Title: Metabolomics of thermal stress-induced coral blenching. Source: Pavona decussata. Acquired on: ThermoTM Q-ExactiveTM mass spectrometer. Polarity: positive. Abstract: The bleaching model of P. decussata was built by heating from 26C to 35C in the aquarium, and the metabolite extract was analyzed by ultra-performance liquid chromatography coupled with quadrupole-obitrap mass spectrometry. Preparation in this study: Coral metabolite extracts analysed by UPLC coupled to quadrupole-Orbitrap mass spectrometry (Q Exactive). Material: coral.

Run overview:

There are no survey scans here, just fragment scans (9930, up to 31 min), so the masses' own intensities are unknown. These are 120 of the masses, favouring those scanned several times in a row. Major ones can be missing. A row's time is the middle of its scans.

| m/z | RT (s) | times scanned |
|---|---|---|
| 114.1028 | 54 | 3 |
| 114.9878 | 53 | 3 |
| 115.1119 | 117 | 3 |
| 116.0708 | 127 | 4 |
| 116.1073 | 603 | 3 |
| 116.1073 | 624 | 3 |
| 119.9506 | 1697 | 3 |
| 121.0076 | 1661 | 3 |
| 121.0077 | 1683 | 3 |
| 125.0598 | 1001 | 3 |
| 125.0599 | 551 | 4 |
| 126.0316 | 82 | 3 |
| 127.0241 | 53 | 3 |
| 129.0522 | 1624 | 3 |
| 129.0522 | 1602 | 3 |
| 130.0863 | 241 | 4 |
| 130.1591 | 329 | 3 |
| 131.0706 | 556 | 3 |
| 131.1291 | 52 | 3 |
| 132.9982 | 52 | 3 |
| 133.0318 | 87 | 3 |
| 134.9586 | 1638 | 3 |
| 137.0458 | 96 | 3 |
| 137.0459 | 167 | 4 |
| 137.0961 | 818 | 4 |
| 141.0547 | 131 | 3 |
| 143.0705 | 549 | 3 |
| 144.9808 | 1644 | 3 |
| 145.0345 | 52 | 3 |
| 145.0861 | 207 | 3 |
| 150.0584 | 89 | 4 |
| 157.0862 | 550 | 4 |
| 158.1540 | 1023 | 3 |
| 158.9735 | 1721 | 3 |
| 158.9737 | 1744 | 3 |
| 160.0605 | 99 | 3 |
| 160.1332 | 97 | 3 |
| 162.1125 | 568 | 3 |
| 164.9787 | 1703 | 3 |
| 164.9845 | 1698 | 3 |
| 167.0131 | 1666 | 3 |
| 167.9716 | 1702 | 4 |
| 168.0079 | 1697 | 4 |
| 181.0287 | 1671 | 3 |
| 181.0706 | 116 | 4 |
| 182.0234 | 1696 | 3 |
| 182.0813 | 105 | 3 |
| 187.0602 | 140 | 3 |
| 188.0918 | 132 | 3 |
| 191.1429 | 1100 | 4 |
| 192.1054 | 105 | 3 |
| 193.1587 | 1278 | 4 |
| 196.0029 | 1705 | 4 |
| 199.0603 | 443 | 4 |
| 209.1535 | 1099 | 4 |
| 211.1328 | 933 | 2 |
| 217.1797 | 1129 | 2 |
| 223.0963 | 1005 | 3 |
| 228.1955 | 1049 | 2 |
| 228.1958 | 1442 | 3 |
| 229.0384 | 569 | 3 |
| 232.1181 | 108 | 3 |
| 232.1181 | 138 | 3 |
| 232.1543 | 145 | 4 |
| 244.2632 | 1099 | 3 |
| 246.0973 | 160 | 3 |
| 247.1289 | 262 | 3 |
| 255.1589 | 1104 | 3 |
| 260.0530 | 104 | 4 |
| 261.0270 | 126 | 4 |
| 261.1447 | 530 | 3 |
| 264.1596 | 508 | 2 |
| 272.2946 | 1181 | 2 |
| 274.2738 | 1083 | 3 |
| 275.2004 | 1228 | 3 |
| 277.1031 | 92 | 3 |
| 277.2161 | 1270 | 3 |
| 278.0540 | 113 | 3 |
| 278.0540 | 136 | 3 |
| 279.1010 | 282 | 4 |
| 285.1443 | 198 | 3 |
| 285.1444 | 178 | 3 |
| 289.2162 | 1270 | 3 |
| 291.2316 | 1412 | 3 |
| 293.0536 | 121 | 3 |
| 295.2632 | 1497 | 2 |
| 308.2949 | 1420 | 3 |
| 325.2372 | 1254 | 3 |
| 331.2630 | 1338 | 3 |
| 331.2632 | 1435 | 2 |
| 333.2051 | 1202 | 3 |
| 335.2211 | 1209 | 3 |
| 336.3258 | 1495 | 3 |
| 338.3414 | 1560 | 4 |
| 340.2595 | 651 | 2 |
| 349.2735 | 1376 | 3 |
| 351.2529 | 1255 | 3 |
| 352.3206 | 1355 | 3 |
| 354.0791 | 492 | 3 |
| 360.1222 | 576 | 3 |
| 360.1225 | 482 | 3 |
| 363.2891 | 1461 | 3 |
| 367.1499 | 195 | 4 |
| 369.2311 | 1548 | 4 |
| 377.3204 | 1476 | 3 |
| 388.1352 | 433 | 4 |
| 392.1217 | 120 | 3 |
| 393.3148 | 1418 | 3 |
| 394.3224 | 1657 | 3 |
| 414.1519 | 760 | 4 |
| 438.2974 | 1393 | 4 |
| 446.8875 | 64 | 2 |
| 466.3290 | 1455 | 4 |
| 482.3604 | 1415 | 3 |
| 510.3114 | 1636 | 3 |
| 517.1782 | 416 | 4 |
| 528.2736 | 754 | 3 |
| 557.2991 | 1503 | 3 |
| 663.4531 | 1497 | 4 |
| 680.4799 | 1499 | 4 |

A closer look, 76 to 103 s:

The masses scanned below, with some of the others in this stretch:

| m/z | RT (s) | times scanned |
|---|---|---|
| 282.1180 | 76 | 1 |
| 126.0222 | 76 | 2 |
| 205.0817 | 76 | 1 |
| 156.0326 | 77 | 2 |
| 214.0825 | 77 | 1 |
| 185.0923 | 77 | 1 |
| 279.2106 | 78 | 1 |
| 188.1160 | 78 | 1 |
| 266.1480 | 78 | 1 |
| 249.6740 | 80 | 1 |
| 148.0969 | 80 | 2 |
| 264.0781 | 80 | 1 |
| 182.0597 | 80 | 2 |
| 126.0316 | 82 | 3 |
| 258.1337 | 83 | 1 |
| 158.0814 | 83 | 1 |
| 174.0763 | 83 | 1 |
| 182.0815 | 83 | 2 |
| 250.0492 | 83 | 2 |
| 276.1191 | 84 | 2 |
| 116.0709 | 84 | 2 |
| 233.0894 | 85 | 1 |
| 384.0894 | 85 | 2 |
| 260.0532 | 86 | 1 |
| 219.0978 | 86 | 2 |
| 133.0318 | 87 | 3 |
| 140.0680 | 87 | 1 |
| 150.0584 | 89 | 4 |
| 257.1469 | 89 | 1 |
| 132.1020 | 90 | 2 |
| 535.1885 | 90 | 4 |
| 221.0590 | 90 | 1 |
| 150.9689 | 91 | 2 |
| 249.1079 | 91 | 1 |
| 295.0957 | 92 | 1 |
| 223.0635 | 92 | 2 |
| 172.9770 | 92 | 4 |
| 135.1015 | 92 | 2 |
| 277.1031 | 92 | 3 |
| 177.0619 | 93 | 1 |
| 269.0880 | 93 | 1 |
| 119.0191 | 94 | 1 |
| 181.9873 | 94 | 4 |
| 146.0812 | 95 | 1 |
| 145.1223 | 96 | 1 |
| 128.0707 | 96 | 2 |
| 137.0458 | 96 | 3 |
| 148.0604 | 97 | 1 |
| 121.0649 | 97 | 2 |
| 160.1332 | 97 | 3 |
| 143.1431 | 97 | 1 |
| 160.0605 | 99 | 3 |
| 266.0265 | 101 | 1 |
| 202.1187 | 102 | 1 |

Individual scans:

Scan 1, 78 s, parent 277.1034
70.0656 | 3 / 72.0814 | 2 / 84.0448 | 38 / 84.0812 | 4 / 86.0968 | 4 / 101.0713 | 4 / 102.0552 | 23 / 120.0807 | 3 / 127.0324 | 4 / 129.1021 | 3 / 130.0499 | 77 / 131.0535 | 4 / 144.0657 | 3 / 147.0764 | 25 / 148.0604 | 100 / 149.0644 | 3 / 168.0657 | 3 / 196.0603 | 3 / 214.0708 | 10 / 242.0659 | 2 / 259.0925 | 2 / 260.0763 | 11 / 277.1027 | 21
.gamma.-Glutamyl-L-glutamic Acid, C10H16N2O7, [M+H]+, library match (level 2). SMILES NC(CCC(=O)NC(CCC(=O)O)C(=O)O)C(=O)O.
Peak formulas, by exact mass: 70.0656 C4H8N+; 84.0448 C4H6NO+; 84.0812 C5H10N+; 102.0552 C4H8NO2+ (*CCC(N)C(=O)O); 130.0499 C5H8NO3+ (*C(=O)CCC(N)C(=O)O); 147.0764 C5H11N2O3+ (*NC(=O)CCC(N)C(=O)O); 148.0604 C5H10NO4+ (*NC(CCC(=O)O)C(=O)O); 168.0657 C8H10NO3+; 196.0603 C9H10NO4+; 214.0708 C9H12NO5+ loss of CH5NO2; 242.0659 C10H12NO6+ loss of H2O + NH3; 259.0925 C10H15N2O6+ loss of H2O; 260.0763 C10H14NO7+ loss of NH3; 277.1027 C10H17N2O7+ (precursor)

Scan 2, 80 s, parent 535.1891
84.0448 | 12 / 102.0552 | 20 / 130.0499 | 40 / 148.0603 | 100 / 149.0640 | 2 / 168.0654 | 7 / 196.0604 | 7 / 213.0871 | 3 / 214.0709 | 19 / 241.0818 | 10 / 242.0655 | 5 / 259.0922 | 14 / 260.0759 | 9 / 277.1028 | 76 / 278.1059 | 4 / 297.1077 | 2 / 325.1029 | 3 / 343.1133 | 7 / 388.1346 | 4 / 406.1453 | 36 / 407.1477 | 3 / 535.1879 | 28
C20H31N4O13+; most likely C20H30N4O13 as [M+H]+. No structure assigned. Estimated probability 1.00.
Peak formulas, by exact mass: 84.0448 C4H6NO+; 102.0552 C4H8NO2+; 130.0499 C5H8NO3+; 148.0603 C5H10NO4+; 168.0654 C8H10NO3+; 196.0604 C9H10NO4+; 214.0709 C9H12NO5+; 241.0818 C10H13N2O5+; 242.0655 C10H12NO6+; 259.0922 C10H15N2O6+; 277.1028 C10H17N2O7+; 343.1133 C14H19N2O8+; 406.1453 C15H24N3O10+; 535.1879 C20H31N4O13+ (precursor)
Structure candidates for C20H30N4O13 [M+H]+, most likely first: NC(CCC(=O)NC(CCC(=O)NC(CCC(=O)NC(CCC(=O)O)C(=O)O)C(=O)O)C(=O)O)C(=O)O (in silico) 0.15; NC(CCC(=O)NC(CCC(=O)NC(CCC(=O)O)C(=O)NC(CCC(=O)O)C(=O)O)C(=O)O)C(=O)O 0.14; NC(CCC(=O)NC(CCC(=O)O)C(=O)NC(CCC(=O)NC(CCC(=O)O)C(=O)O)C(=O)O)C(=O)O 0.10; something else 0.61

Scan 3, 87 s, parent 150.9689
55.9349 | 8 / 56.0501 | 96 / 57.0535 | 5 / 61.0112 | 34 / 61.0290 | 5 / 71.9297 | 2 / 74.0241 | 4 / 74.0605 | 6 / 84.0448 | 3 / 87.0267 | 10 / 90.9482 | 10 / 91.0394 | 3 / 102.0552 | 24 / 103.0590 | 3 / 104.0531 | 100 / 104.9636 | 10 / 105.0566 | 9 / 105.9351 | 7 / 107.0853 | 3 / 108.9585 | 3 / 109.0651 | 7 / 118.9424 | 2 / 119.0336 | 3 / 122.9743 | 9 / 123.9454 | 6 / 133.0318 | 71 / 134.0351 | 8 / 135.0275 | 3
Likely iron adduct ion: FeC2H7O4+. A better scan would help confirm this. Estimated probability 0.95.

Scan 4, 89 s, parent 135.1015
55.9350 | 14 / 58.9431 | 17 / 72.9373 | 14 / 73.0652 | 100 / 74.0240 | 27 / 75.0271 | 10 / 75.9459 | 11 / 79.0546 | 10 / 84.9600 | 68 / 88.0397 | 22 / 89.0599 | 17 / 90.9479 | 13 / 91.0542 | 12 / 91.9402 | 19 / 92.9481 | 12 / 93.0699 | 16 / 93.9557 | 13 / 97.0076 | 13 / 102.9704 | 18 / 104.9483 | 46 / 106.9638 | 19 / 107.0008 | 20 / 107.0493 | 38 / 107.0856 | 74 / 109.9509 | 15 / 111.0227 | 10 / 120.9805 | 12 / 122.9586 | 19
C6H15O3+; most likely C6H14O3 as [M+H]+. No structure assigned. Much of the strong signal is not assigned to this ion.

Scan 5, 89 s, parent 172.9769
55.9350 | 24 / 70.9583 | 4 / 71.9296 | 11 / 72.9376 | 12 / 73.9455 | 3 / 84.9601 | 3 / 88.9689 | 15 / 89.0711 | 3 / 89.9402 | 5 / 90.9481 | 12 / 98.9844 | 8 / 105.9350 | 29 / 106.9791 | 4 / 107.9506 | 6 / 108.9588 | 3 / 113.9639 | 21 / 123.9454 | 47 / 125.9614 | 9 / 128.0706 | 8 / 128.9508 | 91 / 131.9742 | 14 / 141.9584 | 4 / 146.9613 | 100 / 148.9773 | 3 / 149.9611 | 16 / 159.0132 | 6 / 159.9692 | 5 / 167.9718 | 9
Reads as inorganic or metal-containing ion. Estimated probability 0.80.

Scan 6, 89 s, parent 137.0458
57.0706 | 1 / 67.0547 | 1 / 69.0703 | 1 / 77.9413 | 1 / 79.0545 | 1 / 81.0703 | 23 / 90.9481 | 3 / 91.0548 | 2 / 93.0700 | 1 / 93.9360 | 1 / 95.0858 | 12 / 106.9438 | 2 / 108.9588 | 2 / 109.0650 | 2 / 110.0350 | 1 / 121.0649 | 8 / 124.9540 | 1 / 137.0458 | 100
Composition C5H5N4O+; not identified further. Possibly formed in the source.

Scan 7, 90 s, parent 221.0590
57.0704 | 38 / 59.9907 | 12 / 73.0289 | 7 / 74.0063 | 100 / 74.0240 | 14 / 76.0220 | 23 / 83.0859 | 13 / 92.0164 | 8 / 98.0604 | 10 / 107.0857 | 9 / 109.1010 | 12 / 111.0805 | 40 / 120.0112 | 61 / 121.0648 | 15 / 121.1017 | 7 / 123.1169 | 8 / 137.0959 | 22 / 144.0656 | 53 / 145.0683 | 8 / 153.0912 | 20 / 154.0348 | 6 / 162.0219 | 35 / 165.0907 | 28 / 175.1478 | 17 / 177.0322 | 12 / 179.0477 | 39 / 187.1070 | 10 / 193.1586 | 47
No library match. Formula candidates: C7H13N2O4S+, score 0.31. Losses from the precursor: C2H2O to 179.0477. By mass alone: 144.0656 C6H10NO3+, 111.0805 C7H11O+, 109.1010 C8H13+, 107.0857 C8H11+, 98.0604 C5H8NO+, 83.0859 C6H11+, 74.0240 C2H4NO2+, 73.0289 C3H5O2+, 57.0704 C4H9+.

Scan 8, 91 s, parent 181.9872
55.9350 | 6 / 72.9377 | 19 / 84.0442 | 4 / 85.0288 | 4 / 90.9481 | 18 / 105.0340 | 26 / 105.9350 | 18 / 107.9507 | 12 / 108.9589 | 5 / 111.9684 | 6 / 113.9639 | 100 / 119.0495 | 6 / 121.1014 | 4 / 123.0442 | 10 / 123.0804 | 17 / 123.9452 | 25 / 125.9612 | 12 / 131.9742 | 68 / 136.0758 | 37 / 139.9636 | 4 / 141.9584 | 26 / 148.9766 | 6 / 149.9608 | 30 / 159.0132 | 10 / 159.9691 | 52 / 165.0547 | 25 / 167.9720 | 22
Reads as inorganic or metal-containing ion. Estimated probability 0.80.

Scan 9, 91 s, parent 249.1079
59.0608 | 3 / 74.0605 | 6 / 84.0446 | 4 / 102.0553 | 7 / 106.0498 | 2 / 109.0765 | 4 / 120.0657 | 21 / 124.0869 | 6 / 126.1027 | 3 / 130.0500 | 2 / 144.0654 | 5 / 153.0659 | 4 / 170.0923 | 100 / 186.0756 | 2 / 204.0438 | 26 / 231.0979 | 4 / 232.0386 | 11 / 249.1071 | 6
Best ion formula, uncertain: C9H17N2O6+.

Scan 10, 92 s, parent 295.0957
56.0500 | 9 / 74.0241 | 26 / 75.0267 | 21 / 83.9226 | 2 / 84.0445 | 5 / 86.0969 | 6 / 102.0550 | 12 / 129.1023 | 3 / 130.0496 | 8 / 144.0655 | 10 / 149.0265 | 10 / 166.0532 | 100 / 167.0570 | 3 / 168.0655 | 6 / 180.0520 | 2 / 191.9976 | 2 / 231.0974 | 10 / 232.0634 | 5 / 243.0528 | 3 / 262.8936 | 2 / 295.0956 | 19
[M+H]+ of C10H18N2O6S; best candidate, uncertain: gamma-Glutamyl-methionine sulfoxide, C[S+]([O-])CCC(NC(=O)CCC(N)C(=O)O)C(=O)O. Estimated probability 0.53.
Peak formulas, by exact mass: 56.0500 C3H6N+; 74.0241 C2H4NO2+; 75.0267 C3H7S+; 84.0445 C4H6NO+; 86.0969 C5H12N+; 102.0550 C4H8NO2+; 130.0496 C5H8NO3+; 144.0655 C6H10NO3+; 149.0265 C5H9O3S+; 166.0532 C5H12NO3S+; 168.0655 C8H10NO3+; 231.0974 C9H15N2O5+ loss of CH4OS; 232.0634 C9H14NO4S+ loss of CH5NO2; 295.0956 C10H19N2O6S+ (precursor)
Structure candidates for C10H18N2O6S [M+H]+, most likely first: gamma-Glutamyl-methionine sulfoxide, C[S+]([O-])CCC(NC(=O)CCC(N)C(=O)O)C(=O)O 0.53; C[S+]([O-])CCC(NC(=O)C(N)CCC(=O)O)C(=O)O 0.04; something else 0.43

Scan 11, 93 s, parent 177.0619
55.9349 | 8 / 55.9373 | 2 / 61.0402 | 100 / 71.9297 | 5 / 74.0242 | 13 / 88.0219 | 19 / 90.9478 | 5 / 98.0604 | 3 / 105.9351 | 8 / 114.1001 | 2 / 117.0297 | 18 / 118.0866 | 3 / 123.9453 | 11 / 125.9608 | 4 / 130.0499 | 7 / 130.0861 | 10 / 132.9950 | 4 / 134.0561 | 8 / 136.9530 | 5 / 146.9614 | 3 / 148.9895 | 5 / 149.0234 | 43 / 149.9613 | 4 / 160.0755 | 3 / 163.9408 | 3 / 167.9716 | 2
[M+H]+ of C4H8N4O4, probably Allantoic acid, NC(=O)NC(NC(N)=O)C(=O)O. Estimated probability 0.76.
Peak formulas, by exact mass: 74.0242 C2H4NO2+; 117.0297 C3H5N2O3+ loss of CH4N2O; 134.0561 C3H8N3O3+ loss of HNCO
Structure candidates for C4H8N4O4 [M+H]+, most likely first: Allantoic acid, NC(=O)NC(NC(N)=O)C(=O)O 0.76; something else 0.24

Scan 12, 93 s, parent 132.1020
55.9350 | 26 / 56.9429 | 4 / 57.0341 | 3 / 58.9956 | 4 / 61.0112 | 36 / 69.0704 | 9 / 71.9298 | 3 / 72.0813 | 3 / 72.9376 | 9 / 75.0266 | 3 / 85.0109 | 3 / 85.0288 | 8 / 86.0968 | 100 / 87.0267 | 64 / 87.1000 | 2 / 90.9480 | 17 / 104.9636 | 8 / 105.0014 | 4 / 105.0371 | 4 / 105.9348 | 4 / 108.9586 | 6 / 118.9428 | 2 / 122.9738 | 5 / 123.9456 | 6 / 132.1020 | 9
C6H14NO2+; most likely C6H13NO2 as [M+H]+. No structure assigned. Much of the strong signal is not assigned to this ion.

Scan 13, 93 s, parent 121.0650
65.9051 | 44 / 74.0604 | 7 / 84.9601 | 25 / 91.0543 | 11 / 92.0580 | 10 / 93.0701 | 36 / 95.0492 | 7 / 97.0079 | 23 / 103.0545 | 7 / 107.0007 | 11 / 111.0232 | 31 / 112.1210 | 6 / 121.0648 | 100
Composition C8H9O+; not identified further.

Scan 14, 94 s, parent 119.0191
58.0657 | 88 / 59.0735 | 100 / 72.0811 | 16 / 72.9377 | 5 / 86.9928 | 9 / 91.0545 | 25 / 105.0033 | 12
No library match. No formula scored well.

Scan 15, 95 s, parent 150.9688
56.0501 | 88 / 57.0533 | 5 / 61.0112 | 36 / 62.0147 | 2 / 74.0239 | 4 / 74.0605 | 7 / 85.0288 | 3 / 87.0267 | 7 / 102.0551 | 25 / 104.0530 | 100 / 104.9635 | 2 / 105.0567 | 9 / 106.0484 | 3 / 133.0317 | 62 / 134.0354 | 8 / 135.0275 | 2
Likely iron adduct ion: FeC2H7O4+. A better scan would help confirm this. Estimated probability 0.95.

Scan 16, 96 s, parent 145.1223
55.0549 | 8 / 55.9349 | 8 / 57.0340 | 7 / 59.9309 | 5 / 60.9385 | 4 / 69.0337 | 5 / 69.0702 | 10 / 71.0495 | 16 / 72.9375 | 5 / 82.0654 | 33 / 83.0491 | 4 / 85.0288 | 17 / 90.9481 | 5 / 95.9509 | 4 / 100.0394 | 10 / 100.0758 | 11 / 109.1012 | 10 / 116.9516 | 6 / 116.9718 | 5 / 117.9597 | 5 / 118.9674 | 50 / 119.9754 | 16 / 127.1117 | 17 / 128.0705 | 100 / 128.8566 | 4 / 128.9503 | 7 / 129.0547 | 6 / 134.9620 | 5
C8H17O2+; most likely C8H16O2 as [M+H]+. No structure assigned. Much of the strong signal is not assigned to this ion.

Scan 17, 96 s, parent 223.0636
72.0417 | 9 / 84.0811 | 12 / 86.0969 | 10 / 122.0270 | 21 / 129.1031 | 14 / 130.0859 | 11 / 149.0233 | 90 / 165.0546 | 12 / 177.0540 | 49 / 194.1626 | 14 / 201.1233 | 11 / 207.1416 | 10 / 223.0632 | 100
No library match. No formula scored well. By mass alone: 84.0811 C5H10N+.

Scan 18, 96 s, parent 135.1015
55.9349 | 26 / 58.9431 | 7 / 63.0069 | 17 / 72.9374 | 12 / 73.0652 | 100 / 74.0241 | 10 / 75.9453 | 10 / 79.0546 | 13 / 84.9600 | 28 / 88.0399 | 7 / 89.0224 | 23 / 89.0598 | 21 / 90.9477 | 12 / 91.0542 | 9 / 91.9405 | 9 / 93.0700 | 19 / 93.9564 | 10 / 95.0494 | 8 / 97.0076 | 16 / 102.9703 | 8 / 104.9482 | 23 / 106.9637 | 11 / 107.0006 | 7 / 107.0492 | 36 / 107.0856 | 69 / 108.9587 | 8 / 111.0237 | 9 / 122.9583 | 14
C6H15O3+; most likely C6H14O3 as [M+H]+. No structure assigned. Much of the strong signal is not assigned to this ion.

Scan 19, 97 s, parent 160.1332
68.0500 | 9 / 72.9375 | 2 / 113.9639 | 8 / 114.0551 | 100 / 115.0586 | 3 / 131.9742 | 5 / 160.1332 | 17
Best ion formula, uncertain: C8H18NO2+. Much of the strong signal is not assigned to this ion.

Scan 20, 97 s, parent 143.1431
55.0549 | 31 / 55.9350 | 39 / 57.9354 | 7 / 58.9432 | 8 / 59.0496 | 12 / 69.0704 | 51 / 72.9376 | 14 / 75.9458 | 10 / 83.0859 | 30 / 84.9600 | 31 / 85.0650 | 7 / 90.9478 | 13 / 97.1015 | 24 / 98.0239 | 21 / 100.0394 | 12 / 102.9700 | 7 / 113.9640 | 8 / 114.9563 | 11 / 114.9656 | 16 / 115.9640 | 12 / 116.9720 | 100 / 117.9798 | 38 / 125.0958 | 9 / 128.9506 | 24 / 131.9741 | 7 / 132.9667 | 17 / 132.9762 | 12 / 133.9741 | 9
C9H19O+; most likely C9H18O as [M+H]+. No structure assigned. Much of the strong signal is not assigned to this ion.

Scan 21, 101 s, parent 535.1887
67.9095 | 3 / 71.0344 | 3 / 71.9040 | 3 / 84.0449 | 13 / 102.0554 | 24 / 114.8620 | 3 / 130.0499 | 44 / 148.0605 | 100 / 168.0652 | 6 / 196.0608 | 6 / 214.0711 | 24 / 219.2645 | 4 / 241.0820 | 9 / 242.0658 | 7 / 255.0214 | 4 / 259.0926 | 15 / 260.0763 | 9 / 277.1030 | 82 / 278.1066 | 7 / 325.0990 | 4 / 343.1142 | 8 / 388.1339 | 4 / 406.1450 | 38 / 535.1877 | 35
C20H31N4O13+; most likely C20H30N4O13 as [M+H]+. No structure assigned. Estimated probability 1.00.
Peak formulas, by exact mass: 84.0449 C4H6NO+; 102.0554 C4H8NO2+; 130.0499 C5H8NO3+; 148.0605 C5H10NO4+; 168.0652 C8H10NO3+; 196.0608 C9H10NO4+; 214.0711 C9H12NO5+; 241.0820 C10H13N2O5+; 242.0658 C10H12NO6+; 259.0926 C10H15N2O6+; 260.0763 C10H14NO7+; 277.1030 C10H17N2O7+; 325.0990 C9H17N4O9+; 343.1142 C14H19N2O8+; 406.1450 C15H24N3O10+; 535.1877 C20H31N4O13+ (precursor)
Structure candidates for C20H30N4O13 [M+H]+, most likely first: NC(CCC(=O)NC(CCC(=O)NC(CCC(=O)NC(CCC(=O)O)C(=O)O)C(=O)O)C(=O)O)C(=O)O (in silico) 0.15; NC(CCC(=O)NC(CCC(=O)NC(CCC(=O)O)C(=O)NC(CCC(=O)O)C(=O)O)C(=O)O)C(=O)O 0.14; NC(CCC(=O)NC(CCC(=O)O)C(=O)NC(CCC(=O)NC(CCC(=O)O)C(=O)O)C(=O)O)C(=O)O 0.10; something else 0.61

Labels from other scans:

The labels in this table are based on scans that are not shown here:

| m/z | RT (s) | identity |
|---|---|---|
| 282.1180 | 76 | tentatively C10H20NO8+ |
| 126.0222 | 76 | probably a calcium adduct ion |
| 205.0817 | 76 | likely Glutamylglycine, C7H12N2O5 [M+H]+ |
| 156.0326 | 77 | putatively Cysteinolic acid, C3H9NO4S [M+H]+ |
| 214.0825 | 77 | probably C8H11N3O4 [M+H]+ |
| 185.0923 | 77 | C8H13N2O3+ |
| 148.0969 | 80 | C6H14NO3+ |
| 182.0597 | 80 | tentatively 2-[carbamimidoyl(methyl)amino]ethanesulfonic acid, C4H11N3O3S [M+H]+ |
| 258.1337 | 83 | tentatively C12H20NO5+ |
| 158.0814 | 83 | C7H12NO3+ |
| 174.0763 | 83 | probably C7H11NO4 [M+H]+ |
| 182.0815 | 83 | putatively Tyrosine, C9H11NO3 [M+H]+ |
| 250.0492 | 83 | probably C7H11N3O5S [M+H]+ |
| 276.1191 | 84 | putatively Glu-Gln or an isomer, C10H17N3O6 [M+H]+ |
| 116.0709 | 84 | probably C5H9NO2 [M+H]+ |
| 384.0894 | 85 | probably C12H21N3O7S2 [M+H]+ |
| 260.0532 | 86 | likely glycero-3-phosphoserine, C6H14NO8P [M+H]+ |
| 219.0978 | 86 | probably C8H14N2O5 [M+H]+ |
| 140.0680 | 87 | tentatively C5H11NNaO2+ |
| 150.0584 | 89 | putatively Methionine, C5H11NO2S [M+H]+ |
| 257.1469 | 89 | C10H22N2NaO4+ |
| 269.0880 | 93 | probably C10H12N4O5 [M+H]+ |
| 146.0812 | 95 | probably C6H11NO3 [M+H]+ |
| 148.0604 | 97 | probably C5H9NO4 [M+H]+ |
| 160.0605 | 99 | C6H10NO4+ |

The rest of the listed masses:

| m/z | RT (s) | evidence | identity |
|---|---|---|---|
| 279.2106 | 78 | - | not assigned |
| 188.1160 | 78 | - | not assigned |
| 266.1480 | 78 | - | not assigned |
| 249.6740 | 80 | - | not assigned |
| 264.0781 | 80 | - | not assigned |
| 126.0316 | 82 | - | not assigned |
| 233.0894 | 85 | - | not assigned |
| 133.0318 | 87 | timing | probably [M+H-NH3]+ of the molecule that gives 150.0584 (putatively Methionine) |
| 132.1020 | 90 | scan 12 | probably C6H13NO2 [M+H]+ (the spectrum may be mixed) |
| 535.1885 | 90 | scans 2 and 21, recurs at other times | probably C20H30N4O13 [M+H]+ (perhaps background, or a peak's tail) |
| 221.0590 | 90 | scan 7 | not assigned |
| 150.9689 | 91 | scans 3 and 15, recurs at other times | probably an iron adduct ion (perhaps background, or a peak's tail) |
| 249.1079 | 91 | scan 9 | tentatively C9H17N2O6+ |
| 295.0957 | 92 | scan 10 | tentatively gamma-Glutamyl-methionine sulfoxide, C10H18N2O6S [M+H]+ |
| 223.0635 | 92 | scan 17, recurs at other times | not assigned (perhaps background, or a peak's tail) |
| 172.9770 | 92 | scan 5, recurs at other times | probably an inorganic or metal-containing ion (perhaps background, or a peak's tail) |
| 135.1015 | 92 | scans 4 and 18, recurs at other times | probably C6H14O3 [M+H]+ (the spectrum may be mixed) (perhaps background, or a peak's tail) |
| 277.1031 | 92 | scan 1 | putatively .gamma.-Glutamyl-L-glutamic Acid, C10H16N2O7 [M+H]+ |
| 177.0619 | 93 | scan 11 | likely Allantoic acid, C4H8N4O4 [M+H]+ |
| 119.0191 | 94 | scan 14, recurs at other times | not assigned (perhaps background, or a peak's tail) |
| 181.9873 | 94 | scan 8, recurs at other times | probably an inorganic or metal-containing ion (perhaps background, or a peak's tail) |
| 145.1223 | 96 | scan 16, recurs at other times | probably C8H16O2 [M+H]+ (the spectrum may be mixed) (perhaps background, or a peak's tail) |
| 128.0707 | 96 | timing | probably [M+H-H2O]+ of the molecule that gives 146.0812 (C6H11NO3) |
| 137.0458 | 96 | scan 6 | probably C5H5N4O+ |
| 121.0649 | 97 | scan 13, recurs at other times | probably C8H9O+ (perhaps background, or a peak's tail) |
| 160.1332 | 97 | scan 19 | tentatively C8H18NO2+ (the spectrum may be mixed) |
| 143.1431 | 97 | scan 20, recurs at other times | probably C9H18O [M+H]+ (the spectrum may be mixed) (perhaps background, or a peak's tail) |
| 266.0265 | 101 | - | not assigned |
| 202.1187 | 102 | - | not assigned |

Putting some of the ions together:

- At 89 s, 2 masses probably come from one molecule, putatively Methionine (C5H11NO2S): 150.0584 [M+H]+ and 133.0318 [M+H-NH3]+.
- At 95 s, 2 masses probably come from one molecule, C6H11NO3: 146.0812 [M+H]+ and 128.0707 [M+H-H2O]+.